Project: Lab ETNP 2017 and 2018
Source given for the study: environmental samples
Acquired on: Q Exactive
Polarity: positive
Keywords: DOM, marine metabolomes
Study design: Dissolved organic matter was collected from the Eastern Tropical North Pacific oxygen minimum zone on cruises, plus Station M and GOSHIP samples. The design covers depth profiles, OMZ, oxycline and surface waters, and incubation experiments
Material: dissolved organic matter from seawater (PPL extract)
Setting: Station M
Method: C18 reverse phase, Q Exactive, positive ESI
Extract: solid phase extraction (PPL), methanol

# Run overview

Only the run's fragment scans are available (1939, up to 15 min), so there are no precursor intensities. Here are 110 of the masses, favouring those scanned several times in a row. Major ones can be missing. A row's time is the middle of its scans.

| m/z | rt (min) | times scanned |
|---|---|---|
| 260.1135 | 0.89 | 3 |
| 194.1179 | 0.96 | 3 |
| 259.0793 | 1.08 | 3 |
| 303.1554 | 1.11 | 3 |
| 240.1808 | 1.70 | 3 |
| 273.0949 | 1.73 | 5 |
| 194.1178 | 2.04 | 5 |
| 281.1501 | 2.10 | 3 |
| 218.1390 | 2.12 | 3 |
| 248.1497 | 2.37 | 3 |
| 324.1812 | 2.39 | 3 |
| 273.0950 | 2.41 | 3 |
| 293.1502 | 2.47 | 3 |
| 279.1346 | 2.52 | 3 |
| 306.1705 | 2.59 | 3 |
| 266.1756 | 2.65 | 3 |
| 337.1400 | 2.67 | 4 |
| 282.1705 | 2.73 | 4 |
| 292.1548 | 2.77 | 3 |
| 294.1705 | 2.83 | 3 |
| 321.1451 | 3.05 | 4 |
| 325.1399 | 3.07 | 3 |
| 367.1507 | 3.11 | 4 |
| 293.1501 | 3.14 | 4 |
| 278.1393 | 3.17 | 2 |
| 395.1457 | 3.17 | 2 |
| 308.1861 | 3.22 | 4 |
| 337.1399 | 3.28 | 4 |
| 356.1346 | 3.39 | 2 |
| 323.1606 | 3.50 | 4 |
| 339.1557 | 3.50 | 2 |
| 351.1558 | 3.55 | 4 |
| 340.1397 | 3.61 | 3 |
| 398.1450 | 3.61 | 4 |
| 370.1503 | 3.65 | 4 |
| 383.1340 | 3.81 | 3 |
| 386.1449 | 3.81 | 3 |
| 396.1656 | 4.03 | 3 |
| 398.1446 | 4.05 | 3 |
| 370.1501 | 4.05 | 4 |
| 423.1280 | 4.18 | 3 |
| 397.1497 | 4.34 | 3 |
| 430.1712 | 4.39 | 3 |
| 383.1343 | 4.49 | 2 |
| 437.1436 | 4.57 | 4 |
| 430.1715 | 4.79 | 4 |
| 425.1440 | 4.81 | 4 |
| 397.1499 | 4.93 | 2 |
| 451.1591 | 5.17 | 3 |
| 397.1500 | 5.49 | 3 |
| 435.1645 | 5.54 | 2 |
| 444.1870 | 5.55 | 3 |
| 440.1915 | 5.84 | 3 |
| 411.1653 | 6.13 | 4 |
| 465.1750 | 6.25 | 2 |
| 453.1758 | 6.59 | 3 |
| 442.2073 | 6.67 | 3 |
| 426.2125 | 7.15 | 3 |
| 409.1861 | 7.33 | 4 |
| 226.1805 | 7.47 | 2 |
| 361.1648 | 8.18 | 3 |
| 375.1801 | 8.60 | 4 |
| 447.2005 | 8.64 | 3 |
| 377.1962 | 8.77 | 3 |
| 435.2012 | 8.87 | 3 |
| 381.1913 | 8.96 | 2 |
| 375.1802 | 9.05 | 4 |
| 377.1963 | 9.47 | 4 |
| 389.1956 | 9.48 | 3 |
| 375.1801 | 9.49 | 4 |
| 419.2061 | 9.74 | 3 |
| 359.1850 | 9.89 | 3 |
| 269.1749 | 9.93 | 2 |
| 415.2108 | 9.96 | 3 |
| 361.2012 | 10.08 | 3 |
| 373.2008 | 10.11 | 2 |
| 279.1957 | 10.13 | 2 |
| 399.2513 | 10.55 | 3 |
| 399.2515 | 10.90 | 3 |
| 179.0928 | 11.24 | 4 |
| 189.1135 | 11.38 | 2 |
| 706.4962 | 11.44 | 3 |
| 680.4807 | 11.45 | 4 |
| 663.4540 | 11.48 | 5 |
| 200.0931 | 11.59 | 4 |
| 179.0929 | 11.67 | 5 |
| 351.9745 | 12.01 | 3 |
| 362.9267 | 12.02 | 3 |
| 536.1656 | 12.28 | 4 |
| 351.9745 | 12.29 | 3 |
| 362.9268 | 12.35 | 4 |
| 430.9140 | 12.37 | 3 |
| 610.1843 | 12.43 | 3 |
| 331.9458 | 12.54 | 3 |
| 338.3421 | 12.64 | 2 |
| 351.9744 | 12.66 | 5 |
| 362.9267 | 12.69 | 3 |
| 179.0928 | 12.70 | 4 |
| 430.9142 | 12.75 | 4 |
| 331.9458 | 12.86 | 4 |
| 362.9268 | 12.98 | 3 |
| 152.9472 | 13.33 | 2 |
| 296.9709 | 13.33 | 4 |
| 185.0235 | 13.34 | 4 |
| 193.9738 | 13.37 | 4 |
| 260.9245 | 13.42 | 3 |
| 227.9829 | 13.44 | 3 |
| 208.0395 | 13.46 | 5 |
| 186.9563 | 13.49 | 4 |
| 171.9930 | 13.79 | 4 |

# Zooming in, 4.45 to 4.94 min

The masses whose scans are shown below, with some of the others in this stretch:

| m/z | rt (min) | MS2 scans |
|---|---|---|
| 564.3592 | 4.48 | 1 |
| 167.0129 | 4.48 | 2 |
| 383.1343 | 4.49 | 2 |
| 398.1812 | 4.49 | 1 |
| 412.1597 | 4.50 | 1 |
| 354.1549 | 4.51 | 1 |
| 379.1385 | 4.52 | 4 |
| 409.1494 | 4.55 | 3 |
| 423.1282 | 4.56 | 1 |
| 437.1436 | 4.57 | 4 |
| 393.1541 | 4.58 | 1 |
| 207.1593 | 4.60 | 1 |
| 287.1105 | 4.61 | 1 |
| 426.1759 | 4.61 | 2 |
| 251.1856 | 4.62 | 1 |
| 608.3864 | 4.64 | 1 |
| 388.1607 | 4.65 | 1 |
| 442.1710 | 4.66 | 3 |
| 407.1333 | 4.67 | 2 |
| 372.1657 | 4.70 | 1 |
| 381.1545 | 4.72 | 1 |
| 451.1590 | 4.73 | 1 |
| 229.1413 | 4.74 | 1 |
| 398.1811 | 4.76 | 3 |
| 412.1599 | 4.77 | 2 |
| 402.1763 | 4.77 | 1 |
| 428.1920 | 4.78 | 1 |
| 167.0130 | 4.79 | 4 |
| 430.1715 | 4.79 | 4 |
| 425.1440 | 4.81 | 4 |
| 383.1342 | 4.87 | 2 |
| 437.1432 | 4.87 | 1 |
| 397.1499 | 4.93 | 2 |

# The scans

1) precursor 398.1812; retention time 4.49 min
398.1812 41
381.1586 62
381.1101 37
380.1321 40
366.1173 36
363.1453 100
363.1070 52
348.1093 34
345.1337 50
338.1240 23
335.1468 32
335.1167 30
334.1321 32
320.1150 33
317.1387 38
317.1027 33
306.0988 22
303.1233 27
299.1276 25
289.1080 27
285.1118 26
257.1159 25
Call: Ion formula C19H28NO8+; adduct and structure open. A better scan would help confirm this.

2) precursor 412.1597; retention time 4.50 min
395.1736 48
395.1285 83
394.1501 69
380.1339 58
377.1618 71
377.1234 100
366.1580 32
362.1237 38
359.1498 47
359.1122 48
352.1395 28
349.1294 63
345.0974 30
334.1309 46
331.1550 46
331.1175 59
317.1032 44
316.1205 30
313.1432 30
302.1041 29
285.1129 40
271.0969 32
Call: Tentative composition C19H26NO9+.
Assigned peaks: m/z 394.1501 C19H24NO8+ (loss of H2O); m/z 380.1339 C18H22NO8+ (loss of CH4O); m/z 377.1234 C19H21O8+ (loss of H2O + NH3); m/z 362.1237 C18H20NO7+; m/z 359.1122 C19H19O7+ (loss of 2 H2O + NH3); m/z 352.1395 C17H22NO7+ (loss of C2H4O2); m/z 349.1294 C18H21O7+ (loss of CH5NO2); m/z 345.0974 C18H17O7+; m/z 331.1175 C18H19O6+; m/z 317.1032 C17H17O6+; m/z 285.1129 C17H17O4+; m/z 271.0969 C16H15O4+

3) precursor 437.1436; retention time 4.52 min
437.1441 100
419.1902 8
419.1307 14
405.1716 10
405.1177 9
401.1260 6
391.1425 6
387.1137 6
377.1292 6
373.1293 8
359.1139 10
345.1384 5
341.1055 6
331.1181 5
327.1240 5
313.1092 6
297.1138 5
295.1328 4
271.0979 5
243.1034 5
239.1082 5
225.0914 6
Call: Tentative composition C19H26NaO10+. Another ion of the same compound would help confirm this.

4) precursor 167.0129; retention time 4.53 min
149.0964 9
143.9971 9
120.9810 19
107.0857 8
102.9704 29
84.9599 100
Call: Likely inorganic or metal-containing ion.

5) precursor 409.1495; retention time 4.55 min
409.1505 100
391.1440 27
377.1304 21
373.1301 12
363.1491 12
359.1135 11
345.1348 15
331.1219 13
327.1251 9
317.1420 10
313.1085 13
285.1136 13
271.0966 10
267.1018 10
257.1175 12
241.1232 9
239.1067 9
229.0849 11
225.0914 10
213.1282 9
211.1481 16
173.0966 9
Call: Likely formula C20H24O9 ([M+H]+, ion C20H25O9+).
Assigned peaks: m/z 409.1505 C20H25O9+ (precursor); m/z 359.1135 C19H19O7+; m/z 345.1348 C19H21O6+ (loss of CH2O2 + H2O); m/z 313.1085 C18H17O5+; m/z 271.0966 C16H15O4+ (loss of C4H10O5); m/z 267.1018 C17H15O3+; m/z 257.1175 C16H17O3+ (loss of C4H8O6); m/z 241.1232 C16H17O2+ (loss of C4H8O7); m/z 239.1067 C16H15O2+ (loss of C4H10O7); m/z 225.0914 C15H13O2+ (loss of C5H12O7); m/z 213.1282 C15H17O+ (loss of C5H8O8); m/z 211.1481 C16H19+ (loss of C4H6O9); m/z 173.0966 C12H13O+

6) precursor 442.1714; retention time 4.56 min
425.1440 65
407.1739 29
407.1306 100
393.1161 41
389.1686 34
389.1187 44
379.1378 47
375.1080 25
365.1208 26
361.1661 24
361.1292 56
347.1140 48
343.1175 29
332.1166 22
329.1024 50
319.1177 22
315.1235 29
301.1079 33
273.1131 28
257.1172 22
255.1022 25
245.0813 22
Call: Ion formula C20H28NO10+; adduct and structure open.
Assigned peaks: m/z 425.1440 C20H25O10+ (loss of NH3); m/z 389.1686 C17H27NO9+•; m/z 375.1080 C19H19O8+; m/z 361.1292 C19H21O7+; m/z 347.1140 C18H19O7+; m/z 343.1175 C19H19O6+; m/z 329.1024 C18H17O6+; m/z 319.1177 C17H19O6+ (loss of C3H9NO4); m/z 315.1235 C18H19O5+; m/z 301.1079 C17H17O5+; m/z 273.1131 C16H17O4+ (loss of C4H11NO6); m/z 257.1172 C16H17O3+ (loss of C4H11NO7); m/z 245.0813 C14H13O4+ (loss of C6H15NO6)

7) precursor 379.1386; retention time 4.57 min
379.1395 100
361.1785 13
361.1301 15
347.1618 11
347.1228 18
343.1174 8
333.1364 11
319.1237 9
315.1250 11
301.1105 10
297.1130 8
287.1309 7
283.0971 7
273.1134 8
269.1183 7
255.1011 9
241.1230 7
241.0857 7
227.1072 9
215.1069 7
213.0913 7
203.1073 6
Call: Tentative composition C19H23O8+.
Assigned peaks: m/z 379.1395 C19H23O8+ (precursor); m/z 343.1174 C19H19O6+ (loss of 2 H2O); m/z 297.1130 C18H17O4+; m/z 283.0971 C17H15O4+; m/z 273.1134 C16H17O4+ (loss of C3H6O4); m/z 269.1183 C17H17O3+ (loss of C2H6O5); m/z 255.1011 C16H15O3+ (loss of C3H8O5); m/z 241.1230 C16H17O2+ (loss of C3H6O6); m/z 241.0857 C15H13O3+ (loss of C4H10O5); m/z 227.1072 C15H15O2+ (loss of C4H8O6); m/z 215.1069 C14H15O2+ (loss of C5H8O6); m/z 213.0913 C14H13O2+ (loss of C5H10O6); m/z 203.1073 C13H15O2+ (loss of C6H8O6)

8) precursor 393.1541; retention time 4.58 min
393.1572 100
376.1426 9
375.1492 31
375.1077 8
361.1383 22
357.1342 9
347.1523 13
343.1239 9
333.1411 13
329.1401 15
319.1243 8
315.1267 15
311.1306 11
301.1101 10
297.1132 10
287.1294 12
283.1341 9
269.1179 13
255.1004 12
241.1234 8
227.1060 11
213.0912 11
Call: Tentative composition C20H25O8+.

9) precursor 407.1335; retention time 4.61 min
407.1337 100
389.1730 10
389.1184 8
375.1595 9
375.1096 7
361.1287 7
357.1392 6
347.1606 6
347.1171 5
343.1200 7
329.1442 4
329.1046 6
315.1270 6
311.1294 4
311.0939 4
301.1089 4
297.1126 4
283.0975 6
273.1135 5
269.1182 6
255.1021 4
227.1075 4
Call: Tentative composition C20H23O9+.

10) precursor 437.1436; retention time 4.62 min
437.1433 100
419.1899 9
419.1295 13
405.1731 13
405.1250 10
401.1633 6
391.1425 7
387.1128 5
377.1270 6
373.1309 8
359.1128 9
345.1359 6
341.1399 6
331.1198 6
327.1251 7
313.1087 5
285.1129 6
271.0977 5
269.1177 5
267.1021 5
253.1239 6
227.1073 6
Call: Ion formula C21H25O10+; adduct and structure open. Possibly formed in the source.

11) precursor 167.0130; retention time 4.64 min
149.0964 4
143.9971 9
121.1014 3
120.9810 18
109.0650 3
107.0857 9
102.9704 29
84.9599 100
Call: Likely inorganic or metal-containing ion.

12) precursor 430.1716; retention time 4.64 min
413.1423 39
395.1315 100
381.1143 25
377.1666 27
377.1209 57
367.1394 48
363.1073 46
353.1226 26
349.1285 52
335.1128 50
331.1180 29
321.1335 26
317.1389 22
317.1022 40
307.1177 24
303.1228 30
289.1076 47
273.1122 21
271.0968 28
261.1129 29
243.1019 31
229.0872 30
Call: Likely formula C19H24O10 ([M+NH4]+, ion C19H28NO10+).
Assigned peaks: m/z 367.1394 C18H23O8+ (loss of CH5NO2); m/z 363.1073 C18H19O8+; m/z 353.1226 C17H21O8+ (loss of C2H7NO2); m/z 349.1285 C18H21O7+; m/z 335.1128 C17H19O7+; m/z 331.1180 C18H19O6+; m/z 321.1335 C17H21O6+ (loss of C2H7NO4); m/z 317.1389 C18H21O5+; m/z 317.1022 C17H17O6+; m/z 307.1177 C16H19O6+ (loss of C3H9NO4); m/z 303.1228 C17H19O5+; m/z 289.1076 C16H17O5+; m/z 273.1122 C16H17O4+; m/z 271.0968 C16H15O4+; m/z 261.1129 C15H17O4+ (loss of C4H11NO6); m/z 229.0872 C14H13O3+

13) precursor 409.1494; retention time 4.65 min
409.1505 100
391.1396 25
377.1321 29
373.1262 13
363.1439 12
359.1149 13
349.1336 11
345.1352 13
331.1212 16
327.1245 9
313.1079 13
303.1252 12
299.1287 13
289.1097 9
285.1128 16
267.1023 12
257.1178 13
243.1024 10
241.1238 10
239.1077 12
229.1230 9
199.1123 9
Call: Likely formula C20H24O9 ([M+H]+, ion C20H25O9+).
Assigned peaks: m/z 409.1505 C20H25O9+ (precursor); m/z 391.1396 C20H23O8+ (loss of H2O); m/z 363.1439 C19H23O7+ (loss of CH2O2); m/z 313.1079 C18H17O5+; m/z 299.1287 C18H19O4+ (loss of C2H6O5); m/z 285.1128 C17H17O4+ (loss of C3H8O5); m/z 267.1023 C17H15O3+; m/z 257.1178 C16H17O3+ (loss of C4H8O6); m/z 243.1024 C15H15O3+ (loss of C5H10O6); m/z 239.1077 C16H15O2+ (loss of C4H10O7); m/z 229.1230 C15H17O2+ (loss of C5H8O7); m/z 199.1123 C14H15O+

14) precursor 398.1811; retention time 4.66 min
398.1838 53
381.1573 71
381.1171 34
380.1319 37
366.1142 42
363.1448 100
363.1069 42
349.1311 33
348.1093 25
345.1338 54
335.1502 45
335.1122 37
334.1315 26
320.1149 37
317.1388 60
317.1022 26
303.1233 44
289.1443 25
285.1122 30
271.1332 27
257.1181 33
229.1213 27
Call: Ion formula C19H28NO8+; adduct and structure open.
Assigned peaks: m/z 398.1838 C19H28NO8+ (precursor); m/z 363.1448 C19H23O7+ (loss of H2O + NH3); m/z 345.1338 C19H21O6+ (loss of 2 H2O + NH3); m/z 335.1502 C18H23O6+ (loss of CH5NO2); m/z 335.1122 C17H19O7+; m/z 317.1388 C18H21O5+; m/z 317.1022 C17H17O6+; m/z 303.1233 C17H19O5+; m/z 289.1443 C17H21O4+ (loss of C2H7NO4); m/z 285.1122 C17H17O4+; m/z 271.1332 C17H19O3+; m/z 257.1181 C16H17O3+

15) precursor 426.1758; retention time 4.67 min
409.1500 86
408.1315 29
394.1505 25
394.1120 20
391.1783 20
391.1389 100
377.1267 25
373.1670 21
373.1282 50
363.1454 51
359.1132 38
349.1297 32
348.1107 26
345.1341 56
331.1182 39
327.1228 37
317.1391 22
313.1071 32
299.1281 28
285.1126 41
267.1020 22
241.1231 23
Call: Ion formula C20H28NO9+; adduct and structure open.
Assigned peaks: m/z 409.1500 C20H25O9+ (loss of NH3); m/z 394.1505 C19H24NO8+ (loss of CH4O); m/z 391.1389 C20H23O8+ (loss of H2O + NH3); m/z 373.1282 C20H21O7+ (loss of 2 H2O + NH3); m/z 363.1454 C19H23O7+ (loss of CH5NO2); m/z 359.1132 C19H19O7+; m/z 349.1297 C18H21O7+ (loss of C2H7NO2); m/z 345.1341 C19H21O6+; m/z 331.1182 C18H19O6+; m/z 327.1228 C19H19O5+; m/z 317.1391 C18H21O5+ (loss of C2H7NO4); m/z 313.1071 C18H17O5+; m/z 299.1281 C18H19O4+; m/z 285.1126 C17H17O4+; m/z 267.1020 C17H15O3+; m/z 241.1231 C16H17O2+ (loss of C4H11NO7)

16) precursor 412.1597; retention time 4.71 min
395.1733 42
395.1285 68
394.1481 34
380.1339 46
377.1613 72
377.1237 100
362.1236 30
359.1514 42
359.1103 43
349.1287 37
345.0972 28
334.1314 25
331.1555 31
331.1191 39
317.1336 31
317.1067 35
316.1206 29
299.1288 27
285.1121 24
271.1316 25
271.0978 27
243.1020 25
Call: Ion formula C19H26NO9+; adduct and structure open. Another ion of the same compound would help confirm this.

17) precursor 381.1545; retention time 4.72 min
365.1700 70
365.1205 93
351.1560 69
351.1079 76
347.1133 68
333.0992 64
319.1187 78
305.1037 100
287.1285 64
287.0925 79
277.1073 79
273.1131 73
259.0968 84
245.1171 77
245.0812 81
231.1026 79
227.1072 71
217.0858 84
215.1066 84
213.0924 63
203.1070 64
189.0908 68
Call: Likely formula C19H24O8 ([M+H]+, ion C19H25O8+).
Assigned peaks: m/z 351.1079 C17H19O8+ (loss of C2H6); m/z 347.1133 C18H19O7+; m/z 319.1187 C17H19O6+ (loss of C2H6O2); m/z 287.1285 C17H19O4+ (loss of C2H6O4); m/z 287.0925 C16H15O5+; m/z 277.1073 C15H17O5+ (loss of C4H8O3); m/z 273.1131 C16H17O4+ (loss of C3H8O4); m/z 259.0968 C15H15O4+ (loss of C4H10O4); m/z 245.1171 C15H17O3+ (loss of C4H8O5); m/z 245.0812 C14H13O4+ (loss of C5H12O4); m/z 231.1026 C14H15O3+ (loss of C5H10O5); m/z 227.1072 C15H15O2+ (loss of C4H10O6); m/z 217.0858 C13H13O3+ (loss of C6H12O5); m/z 215.1066 C14H15O2+ (loss of C5H10O6); m/z 203.1070 C13H15O2+ (loss of C6H10O6); m/z 189.0908 C12H13O2+ (loss of C7H12O6)

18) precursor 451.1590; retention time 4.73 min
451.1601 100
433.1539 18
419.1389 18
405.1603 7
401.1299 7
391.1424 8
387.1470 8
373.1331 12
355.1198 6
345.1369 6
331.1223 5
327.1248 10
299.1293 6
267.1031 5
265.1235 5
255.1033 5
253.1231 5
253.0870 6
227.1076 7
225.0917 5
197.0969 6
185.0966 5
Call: Tentative composition C22H27O10+. A better scan would help confirm this.

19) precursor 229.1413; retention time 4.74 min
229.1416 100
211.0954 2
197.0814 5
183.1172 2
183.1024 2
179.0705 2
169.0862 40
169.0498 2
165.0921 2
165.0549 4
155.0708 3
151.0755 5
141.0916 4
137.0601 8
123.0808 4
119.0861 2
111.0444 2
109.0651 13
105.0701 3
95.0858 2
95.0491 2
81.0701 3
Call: Ion formula C10H22NaO4+; adduct and structure open. Another ion of the same compound would help confirm this.

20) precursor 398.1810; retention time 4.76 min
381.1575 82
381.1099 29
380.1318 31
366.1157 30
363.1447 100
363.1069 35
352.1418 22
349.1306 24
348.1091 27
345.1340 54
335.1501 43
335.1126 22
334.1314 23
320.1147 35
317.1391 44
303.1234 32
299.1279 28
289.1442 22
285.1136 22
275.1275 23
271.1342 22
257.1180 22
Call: Likely formula C19H24O8 ([M+NH4]+, ion C19H28NO8+).

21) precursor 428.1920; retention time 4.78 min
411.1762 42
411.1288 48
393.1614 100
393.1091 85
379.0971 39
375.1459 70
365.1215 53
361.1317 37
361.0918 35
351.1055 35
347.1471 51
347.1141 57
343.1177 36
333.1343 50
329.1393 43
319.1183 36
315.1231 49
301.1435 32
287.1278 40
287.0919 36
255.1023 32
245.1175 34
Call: Ion formula C20H30NO9+; adduct and structure open. A better scan would help confirm this.

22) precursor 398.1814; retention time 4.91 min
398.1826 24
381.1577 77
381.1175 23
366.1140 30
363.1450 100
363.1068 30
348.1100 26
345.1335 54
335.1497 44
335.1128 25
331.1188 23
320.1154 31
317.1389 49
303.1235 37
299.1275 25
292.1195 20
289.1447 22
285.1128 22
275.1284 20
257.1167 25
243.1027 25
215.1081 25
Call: Likely formula C19H24O8 ([M+NH4]+, ion C19H28NO8+).
Assigned peaks: m/z 398.1826 C19H28NO8+ (precursor); m/z 363.1450 C19H23O7+ (loss of H2O + NH3); m/z 345.1335 C19H21O6+ (loss of 2 H2O + NH3); m/z 335.1497 C18H23O6+ (loss of CH5NO2); m/z 335.1128 C17H19O7+; m/z 331.1188 C18H19O6+; m/z 317.1389 C18H21O5+; m/z 303.1235 C17H19O5+; m/z 299.1275 C18H19O4+; m/z 289.1447 C17H21O4+ (loss of C2H7NO4); m/z 285.1128 C17H17O4+; m/z 275.1284 C16H19O4+ (loss of C3H9NO4); m/z 257.1167 C16H17O3+

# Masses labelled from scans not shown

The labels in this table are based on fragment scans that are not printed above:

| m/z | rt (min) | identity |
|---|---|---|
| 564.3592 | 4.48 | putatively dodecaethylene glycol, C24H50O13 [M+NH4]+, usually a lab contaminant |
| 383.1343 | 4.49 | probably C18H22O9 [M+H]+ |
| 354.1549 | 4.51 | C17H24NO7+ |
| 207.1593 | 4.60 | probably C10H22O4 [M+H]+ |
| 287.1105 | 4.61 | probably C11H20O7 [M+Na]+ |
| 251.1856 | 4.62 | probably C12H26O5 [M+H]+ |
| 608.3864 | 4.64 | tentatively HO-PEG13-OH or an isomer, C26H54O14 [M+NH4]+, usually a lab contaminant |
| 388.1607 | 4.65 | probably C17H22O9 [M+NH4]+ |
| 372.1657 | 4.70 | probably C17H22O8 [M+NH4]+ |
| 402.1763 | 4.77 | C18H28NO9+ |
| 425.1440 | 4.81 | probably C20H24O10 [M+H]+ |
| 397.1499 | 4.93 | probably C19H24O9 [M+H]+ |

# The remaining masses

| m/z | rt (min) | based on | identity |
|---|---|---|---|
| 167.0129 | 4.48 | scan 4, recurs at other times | probably an inorganic or metal-containing ion (perhaps background, or a peak's tail) |
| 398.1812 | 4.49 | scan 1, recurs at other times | probably C19H28NO8+ (perhaps background, or a peak's tail) |
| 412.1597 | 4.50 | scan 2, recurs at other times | tentatively C19H26NO9+ (perhaps background, or a peak's tail) |
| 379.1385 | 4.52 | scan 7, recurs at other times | tentatively C19H23O8+ (perhaps background, or a peak's tail) |
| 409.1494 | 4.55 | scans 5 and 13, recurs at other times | probably C20H24O9 [M+H]+ (perhaps background, or a peak's tail) |
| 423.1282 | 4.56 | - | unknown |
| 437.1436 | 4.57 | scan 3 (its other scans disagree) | tentatively C19H26NaO10+ |
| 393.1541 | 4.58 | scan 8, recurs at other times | tentatively C20H25O8+ (perhaps background, or a peak's tail) |
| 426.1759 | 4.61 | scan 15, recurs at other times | C20H28NO9+ (perhaps background, or a peak's tail) |
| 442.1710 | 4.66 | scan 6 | C20H28NO10+ |
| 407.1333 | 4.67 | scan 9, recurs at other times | tentatively C20H23O9+ (perhaps background, or a peak's tail) |
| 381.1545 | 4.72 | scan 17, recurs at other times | probably C19H24O8 [M+H]+ (perhaps background, or a peak's tail) |
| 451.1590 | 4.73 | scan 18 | tentatively C22H27O10+ |
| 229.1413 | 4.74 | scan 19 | probably C10H22NaO4+ |
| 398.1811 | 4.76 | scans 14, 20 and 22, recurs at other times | probably C19H24O8 [M+NH4]+ (perhaps background, or a peak's tail) |
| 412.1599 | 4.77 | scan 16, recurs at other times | probably C19H26NO9+ (perhaps background, or a peak's tail) |
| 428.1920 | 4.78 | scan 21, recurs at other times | probably C20H30NO9+ (perhaps background, or a peak's tail) |
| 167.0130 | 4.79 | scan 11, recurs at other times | probably an inorganic or metal-containing ion (perhaps background, or a peak's tail) |
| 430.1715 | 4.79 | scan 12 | probably C19H24O10 [M+NH4]+ |
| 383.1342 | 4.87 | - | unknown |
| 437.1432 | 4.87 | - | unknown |